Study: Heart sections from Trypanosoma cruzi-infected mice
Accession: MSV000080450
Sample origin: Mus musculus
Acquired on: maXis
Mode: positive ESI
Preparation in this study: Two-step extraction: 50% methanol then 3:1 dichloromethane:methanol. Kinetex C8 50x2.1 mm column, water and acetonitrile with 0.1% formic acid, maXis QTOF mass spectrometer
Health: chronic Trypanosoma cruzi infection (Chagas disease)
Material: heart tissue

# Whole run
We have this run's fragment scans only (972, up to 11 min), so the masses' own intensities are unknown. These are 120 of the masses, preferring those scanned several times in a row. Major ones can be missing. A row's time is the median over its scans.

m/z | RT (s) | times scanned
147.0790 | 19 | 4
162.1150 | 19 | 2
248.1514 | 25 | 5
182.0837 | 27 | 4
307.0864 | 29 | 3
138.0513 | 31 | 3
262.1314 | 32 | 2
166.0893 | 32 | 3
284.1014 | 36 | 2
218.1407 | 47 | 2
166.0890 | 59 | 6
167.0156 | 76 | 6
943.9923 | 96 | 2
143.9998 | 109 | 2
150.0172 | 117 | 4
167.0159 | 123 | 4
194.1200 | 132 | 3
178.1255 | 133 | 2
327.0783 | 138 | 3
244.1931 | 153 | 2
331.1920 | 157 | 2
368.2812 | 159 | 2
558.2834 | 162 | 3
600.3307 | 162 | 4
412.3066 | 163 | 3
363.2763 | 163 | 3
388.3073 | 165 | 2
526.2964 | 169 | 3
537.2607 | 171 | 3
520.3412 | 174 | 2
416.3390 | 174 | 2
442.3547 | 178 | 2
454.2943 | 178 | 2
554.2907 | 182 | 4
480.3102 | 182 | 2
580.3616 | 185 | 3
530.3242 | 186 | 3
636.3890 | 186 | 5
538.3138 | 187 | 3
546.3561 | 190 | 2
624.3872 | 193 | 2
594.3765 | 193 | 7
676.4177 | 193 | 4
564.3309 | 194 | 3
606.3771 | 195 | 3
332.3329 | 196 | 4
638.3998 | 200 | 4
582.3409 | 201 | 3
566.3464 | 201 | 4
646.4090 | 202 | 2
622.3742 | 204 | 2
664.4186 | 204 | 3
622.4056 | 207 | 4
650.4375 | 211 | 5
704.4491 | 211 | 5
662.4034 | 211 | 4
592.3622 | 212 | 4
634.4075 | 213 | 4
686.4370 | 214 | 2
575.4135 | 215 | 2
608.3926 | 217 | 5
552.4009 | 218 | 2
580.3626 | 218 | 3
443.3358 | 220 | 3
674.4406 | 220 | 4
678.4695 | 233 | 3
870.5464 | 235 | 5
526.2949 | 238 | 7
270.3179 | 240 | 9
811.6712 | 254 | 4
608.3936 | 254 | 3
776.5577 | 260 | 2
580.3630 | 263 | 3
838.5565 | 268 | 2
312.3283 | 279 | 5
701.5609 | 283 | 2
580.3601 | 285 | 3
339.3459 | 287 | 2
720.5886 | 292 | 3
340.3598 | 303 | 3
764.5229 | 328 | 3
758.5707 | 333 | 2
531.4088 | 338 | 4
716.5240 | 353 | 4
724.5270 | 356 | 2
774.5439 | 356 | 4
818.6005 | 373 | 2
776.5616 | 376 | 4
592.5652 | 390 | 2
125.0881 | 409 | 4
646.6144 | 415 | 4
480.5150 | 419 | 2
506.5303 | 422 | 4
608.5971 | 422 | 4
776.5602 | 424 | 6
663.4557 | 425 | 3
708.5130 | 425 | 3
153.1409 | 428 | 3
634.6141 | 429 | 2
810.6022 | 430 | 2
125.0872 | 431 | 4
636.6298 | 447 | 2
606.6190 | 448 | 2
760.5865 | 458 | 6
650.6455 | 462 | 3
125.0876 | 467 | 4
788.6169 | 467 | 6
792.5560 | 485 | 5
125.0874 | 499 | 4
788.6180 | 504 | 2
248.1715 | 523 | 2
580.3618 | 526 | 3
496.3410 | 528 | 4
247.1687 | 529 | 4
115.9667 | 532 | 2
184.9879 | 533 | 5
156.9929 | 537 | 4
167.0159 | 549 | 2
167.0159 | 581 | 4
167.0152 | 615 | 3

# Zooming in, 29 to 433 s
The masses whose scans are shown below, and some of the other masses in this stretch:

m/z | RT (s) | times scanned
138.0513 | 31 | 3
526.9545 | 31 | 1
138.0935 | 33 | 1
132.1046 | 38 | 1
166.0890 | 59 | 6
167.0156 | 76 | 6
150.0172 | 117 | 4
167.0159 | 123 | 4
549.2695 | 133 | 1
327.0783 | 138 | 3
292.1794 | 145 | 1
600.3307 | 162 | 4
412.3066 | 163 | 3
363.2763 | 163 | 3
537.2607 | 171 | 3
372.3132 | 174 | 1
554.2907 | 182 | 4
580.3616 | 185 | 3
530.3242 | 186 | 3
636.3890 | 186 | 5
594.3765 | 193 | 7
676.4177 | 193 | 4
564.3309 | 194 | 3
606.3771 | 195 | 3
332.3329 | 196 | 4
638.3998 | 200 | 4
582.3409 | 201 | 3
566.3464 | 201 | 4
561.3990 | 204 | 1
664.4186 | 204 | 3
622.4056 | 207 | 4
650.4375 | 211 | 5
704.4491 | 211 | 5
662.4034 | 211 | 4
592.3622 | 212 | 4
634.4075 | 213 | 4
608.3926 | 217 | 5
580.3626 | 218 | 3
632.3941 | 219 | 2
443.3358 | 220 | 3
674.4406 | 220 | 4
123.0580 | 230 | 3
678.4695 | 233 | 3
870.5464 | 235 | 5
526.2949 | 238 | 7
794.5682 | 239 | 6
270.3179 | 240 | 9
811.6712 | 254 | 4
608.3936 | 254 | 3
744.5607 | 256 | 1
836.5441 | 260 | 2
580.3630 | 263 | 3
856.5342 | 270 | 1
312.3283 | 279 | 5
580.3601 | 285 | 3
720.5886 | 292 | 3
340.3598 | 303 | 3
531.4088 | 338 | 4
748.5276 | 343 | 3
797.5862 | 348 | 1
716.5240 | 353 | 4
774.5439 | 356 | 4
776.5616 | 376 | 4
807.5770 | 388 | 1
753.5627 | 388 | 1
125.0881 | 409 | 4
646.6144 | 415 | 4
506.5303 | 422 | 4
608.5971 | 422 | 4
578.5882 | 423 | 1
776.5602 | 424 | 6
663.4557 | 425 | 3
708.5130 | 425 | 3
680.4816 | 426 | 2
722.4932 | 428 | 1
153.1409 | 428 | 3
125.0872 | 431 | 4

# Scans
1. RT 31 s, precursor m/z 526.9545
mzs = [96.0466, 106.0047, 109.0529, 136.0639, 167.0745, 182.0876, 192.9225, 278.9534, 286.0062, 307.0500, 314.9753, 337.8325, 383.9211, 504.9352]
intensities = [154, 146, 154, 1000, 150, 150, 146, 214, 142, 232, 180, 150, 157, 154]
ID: No formula scored well. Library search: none.

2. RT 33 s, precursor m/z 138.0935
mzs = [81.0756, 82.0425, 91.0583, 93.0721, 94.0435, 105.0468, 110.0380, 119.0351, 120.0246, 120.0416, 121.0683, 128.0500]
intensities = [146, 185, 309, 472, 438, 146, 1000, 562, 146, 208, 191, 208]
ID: Neutral losses: CH3NO to 93.0721. No formula scored well. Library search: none.

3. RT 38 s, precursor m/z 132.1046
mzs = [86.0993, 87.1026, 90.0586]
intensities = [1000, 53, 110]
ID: Neutral losses: C3H6 to 90.0586, CH2O2 to 86.0993. No formula scored well. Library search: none.

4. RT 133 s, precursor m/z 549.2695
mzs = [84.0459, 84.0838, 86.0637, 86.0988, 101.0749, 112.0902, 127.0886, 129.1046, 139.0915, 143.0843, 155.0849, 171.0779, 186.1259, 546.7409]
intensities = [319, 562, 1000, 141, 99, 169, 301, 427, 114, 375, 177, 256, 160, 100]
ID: Fragments with one fitting formula: 84.0459 C4H6NO+. Commonly read as 84.0459 (glutamate or glutamine fragment), though other structures fit. No formula scored well. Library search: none.

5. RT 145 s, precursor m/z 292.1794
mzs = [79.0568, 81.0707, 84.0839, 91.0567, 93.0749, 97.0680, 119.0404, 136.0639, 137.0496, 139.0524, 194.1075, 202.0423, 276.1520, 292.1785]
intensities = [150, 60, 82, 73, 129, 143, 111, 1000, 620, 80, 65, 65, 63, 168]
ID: Fragments with one fitting formula: 81.0707 C6H9+. No formula scored well. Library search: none.

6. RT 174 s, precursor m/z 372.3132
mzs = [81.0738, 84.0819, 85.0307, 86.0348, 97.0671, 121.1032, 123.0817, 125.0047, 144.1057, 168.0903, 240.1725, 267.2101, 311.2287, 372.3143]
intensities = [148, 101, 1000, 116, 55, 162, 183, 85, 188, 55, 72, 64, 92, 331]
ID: Best ion formula, uncertain: C21H42NO4+. Some main peaks are unassigned, so the spectrum may be mixed.

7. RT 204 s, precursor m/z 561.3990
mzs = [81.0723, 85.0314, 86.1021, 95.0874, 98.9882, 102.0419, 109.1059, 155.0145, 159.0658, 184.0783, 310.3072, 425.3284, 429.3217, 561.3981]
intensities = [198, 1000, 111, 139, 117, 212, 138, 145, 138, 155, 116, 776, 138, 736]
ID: Best ion formula, uncertain: C28H58NaO9+. Another ion of the same compound would help confirm this. Some main peaks are unassigned, so the spectrum may be mixed.

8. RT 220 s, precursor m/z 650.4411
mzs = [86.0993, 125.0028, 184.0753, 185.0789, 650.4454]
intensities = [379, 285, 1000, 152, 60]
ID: A weak lead: PC 25:1;O, C33H65NO9P, [M]+. (p = 0.68)

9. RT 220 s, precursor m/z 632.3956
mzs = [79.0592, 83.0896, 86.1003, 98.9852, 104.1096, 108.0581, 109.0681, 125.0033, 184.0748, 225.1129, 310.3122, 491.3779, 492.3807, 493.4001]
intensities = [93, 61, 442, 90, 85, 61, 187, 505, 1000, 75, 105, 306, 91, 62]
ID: Neutral losses: C2H8NO4P to 491.3779. Best ion formula, uncertain: C32H59NO9P+. (p = 0.76)

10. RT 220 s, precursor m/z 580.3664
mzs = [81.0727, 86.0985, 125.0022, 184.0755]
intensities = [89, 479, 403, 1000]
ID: Likely formula C28H54NO9P ([M+H]+, ion C28H55NO9P+). (p = 0.90) Likely class: Glycerophospholipids.

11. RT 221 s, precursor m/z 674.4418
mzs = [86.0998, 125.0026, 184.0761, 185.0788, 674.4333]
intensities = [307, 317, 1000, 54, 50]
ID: Best ion formula, uncertain: C35H65NO9P+. (p = 0.90) Likely class: Glycerophospholipids.

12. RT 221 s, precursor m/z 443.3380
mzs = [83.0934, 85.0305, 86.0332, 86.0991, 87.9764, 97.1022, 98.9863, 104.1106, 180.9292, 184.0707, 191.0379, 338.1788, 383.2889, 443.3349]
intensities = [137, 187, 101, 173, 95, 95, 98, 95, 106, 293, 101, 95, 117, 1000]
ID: Fragments with one fitting formula: 97.1022 C7H13+. No formula scored well. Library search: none.

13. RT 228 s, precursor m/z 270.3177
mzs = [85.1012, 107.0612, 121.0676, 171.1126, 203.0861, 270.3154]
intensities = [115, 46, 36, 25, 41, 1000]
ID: Best ion formula, uncertain: C18H40N+.

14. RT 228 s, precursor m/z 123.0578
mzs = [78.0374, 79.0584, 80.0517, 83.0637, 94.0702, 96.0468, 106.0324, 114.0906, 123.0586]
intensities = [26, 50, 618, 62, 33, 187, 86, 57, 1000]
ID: Neutral losses: NH3 to 106.0324, HCN to 96.0468, HNCO to 80.0517. No formula scored well. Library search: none.

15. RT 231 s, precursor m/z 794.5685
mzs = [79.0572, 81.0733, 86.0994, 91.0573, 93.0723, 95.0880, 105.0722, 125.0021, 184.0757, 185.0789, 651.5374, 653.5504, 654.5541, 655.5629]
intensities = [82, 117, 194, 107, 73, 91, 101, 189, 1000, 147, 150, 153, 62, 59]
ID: Neutral losses: C2H8NO4P to 653.5504. Composition C45H81NO8P+; not identified further. (p = 0.95) Likely class: Glycerophospholipids. This scan alone may not settle the call.

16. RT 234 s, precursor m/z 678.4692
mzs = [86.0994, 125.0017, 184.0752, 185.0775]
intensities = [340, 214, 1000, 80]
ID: Likely formula C35H68NO9P ([M+H]+, ion C35H69NO9P+). (p = 0.82) Likely class: Glycerophospholipids.

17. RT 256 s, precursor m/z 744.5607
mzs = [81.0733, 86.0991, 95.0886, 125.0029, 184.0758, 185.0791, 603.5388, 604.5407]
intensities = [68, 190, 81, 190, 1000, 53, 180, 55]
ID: Neutral losses: C2H8NO4P to 603.5388. Best ion formula, uncertain: C41H79NO8P+. (p = 0.84) Likely class: Glycerophospholipids. This scan alone may not settle the call.

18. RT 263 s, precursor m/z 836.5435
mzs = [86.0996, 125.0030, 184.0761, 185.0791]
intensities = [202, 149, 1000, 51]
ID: Likely formula C46H78NO10P ([M+H]+, ion C46H79NO10P+). (p = 0.88) Likely class: Glycerophospholipids. This scan alone may not settle the call.

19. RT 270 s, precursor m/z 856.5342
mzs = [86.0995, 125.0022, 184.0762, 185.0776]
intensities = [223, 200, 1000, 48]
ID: Best ion formula, uncertain: C43H80NNaO12P+. Another ion of the same compound would help confirm this. (p = 0.79)

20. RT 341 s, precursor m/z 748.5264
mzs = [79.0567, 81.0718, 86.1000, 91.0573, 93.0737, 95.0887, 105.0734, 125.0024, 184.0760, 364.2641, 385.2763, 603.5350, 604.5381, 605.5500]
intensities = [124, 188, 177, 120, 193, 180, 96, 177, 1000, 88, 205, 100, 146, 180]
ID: Best ion formula, uncertain: C43H75NO7P+. (p = 0.88) Likely class: Glycerophospholipids.

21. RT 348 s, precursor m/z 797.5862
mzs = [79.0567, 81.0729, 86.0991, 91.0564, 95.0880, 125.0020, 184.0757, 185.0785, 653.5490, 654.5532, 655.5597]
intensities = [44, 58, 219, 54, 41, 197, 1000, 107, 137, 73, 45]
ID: Best ion formula, uncertain: C45H83NO8P+.

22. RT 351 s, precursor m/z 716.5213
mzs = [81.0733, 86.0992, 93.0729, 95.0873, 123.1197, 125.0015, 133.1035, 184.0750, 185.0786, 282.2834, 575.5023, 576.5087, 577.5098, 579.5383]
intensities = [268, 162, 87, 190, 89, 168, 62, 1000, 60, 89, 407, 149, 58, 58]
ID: Neutral losses: C2H8NO4P to 575.5023. Composition C39H75NO8P+; not identified further. (p = 0.97) Likely class: Glycerophospholipids. This scan alone may not settle the call.

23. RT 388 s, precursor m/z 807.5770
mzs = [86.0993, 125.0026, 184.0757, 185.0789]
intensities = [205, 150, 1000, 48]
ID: Probably PC 38:6, C46H80NO8P, as [M+H]+. What was isolated is the M+1 isotope of that ion. (p = 0.81)

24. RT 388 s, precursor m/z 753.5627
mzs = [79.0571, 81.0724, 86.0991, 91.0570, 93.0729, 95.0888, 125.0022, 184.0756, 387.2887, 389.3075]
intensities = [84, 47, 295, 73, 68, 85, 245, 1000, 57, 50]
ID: Best ion formula, uncertain: C43H79NO7P+. What was isolated is the M+1 isotope of that ion. (p = 0.73)

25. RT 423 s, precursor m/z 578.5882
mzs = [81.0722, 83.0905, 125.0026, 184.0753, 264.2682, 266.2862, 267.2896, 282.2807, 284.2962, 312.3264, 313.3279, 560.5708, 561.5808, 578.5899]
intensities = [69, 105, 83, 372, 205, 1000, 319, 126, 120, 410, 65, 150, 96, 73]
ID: Ranked ion formulas (unconfirmed): C38H76NO2+, score 0.75. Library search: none.

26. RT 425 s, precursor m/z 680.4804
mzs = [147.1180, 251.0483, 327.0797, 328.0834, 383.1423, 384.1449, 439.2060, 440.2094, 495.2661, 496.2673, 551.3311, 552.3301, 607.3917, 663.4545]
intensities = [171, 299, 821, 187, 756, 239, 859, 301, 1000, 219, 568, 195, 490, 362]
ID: Neutral losses: NH3 to 663.4545. Likely Tris(2,4-di-tert-butylphenyl)phosphate, CC(C)(C)c1ccc(OP(=O)(Oc2ccc(C(C)(C)C)cc2C(C)(C)C)Oc2ccc(C(C)(C)C)cc2C(C)(C)C)c(C(C)(C)C)c1 (C42H63O4P, [M+NH4]+). (p = 0.71). Likely class: Organic phosphoric acids and derivatives.
Possible structures for C42H63O4P [M+NH4]+ (probability):
Tris(2,4-di-tert-butylphenyl)phosphate, CC(C)(C)c1ccc(OP(=O)(Oc2ccc(C(C)(C)C)cc2C(C)(C)C)Oc2ccc(C(C)(C)C)cc2C(C)(C)C)c(C(C)(C)C)c1 (71%)
not listed (29%)

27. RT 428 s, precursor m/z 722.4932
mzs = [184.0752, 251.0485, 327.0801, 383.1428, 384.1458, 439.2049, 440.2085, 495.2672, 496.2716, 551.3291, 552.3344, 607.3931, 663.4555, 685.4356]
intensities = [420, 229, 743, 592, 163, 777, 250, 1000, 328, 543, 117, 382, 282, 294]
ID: Best ion formula, uncertain: C37H73NO10P+. This scan alone may not settle the call.

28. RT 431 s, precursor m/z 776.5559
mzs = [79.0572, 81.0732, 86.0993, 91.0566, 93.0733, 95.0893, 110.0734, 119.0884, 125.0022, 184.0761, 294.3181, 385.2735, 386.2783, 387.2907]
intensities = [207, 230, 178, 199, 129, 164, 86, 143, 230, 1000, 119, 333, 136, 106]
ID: Composition C45H79NO7P+; not identified further. (p = 0.94) Likely class: Glycerophospholipids. This scan alone may not settle the call.

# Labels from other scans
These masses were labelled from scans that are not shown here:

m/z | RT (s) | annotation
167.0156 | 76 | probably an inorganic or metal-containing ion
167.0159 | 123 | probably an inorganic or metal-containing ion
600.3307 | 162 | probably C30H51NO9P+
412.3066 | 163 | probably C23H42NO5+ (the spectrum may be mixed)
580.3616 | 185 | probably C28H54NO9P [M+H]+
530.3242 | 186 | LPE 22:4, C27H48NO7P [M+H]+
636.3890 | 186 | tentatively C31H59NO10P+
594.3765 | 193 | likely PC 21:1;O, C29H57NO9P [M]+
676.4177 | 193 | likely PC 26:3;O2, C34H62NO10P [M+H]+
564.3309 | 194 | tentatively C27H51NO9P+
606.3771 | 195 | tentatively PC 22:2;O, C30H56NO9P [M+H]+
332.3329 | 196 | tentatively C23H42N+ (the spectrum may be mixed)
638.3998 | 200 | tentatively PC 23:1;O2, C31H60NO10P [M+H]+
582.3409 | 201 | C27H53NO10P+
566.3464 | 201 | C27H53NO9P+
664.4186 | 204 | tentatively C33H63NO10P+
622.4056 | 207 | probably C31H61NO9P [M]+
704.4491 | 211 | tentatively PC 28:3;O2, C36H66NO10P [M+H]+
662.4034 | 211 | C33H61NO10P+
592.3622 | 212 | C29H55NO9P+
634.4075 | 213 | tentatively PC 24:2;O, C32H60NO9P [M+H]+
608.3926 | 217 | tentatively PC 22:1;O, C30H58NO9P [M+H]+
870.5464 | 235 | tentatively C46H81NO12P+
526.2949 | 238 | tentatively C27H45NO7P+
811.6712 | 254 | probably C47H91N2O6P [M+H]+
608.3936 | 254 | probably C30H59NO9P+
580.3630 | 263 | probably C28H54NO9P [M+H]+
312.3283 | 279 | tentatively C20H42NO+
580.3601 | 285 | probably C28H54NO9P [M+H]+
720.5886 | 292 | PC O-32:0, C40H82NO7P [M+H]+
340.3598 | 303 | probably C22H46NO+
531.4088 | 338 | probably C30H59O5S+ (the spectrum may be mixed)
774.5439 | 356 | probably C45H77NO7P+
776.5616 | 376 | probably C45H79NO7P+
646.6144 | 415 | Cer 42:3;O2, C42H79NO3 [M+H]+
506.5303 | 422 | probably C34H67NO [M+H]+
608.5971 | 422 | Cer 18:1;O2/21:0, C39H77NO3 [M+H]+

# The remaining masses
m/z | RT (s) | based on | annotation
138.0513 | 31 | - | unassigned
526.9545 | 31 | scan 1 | unassigned
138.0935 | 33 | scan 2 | unassigned
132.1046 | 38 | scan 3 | unassigned
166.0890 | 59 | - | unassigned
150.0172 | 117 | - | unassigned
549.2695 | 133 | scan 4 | unassigned
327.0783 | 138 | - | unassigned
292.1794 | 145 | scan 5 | unassigned
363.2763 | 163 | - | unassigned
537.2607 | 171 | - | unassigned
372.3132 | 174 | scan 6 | tentatively C21H42NO4+ (the spectrum may be mixed)
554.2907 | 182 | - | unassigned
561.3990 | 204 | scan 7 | tentatively C28H58NaO9+ (the spectrum may be mixed)
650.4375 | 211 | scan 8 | tentatively PC 25:1;O, C33H65NO9P [M]+
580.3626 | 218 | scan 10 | probably C28H54NO9P [M+H]+
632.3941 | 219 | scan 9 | tentatively C32H59NO9P+
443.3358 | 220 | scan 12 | unassigned
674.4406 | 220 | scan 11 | tentatively C35H65NO9P+
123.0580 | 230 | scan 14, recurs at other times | unassigned (perhaps background, or a peak's tail)
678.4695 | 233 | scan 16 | probably C35H68NO9P [M+H]+
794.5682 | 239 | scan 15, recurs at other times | probably C45H81NO8P+ (perhaps background, or a peak's tail)
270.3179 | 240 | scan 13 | tentatively C18H40N+
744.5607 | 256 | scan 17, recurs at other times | tentatively C41H79NO8P+ (perhaps background, or a peak's tail)
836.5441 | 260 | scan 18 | probably C46H78NO10P [M+H]+
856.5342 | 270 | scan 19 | tentatively C43H80NNaO12P+
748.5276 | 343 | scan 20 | tentatively C43H75NO7P+
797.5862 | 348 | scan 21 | perhaps an isotope peak of C45H83NO8P+
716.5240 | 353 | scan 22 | probably C39H75NO8P+
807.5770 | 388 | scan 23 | perhaps an isotope peak of C46H81NO8P+
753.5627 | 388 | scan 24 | perhaps an isotope peak of C43H79NO7P+
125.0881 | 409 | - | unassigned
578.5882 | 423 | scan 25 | unassigned
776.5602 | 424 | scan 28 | probably C45H79NO7P+
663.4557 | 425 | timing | probably [M+H]+ of the molecule that gives 680.4816 (likely Tris(2,4-di-tert-butylphenyl)phosphate), usually a lab contaminant
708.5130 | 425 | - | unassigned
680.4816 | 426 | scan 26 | likely Tris(2,4-di-tert-butylphenyl)phosphate, C42H63O4P [M+NH4]+, usually a lab contaminant
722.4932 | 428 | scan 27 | tentatively C37H73NO10P+
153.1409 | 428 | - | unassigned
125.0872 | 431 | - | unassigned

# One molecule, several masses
- At 426 s, 2 masses probably come from one molecule, likely Tris(2,4-di-tert-butylphenyl)phosphate (C42H63O4P), usually a lab contaminant: 680.4816 [M+NH4]+ and 663.4557 [M+H]+.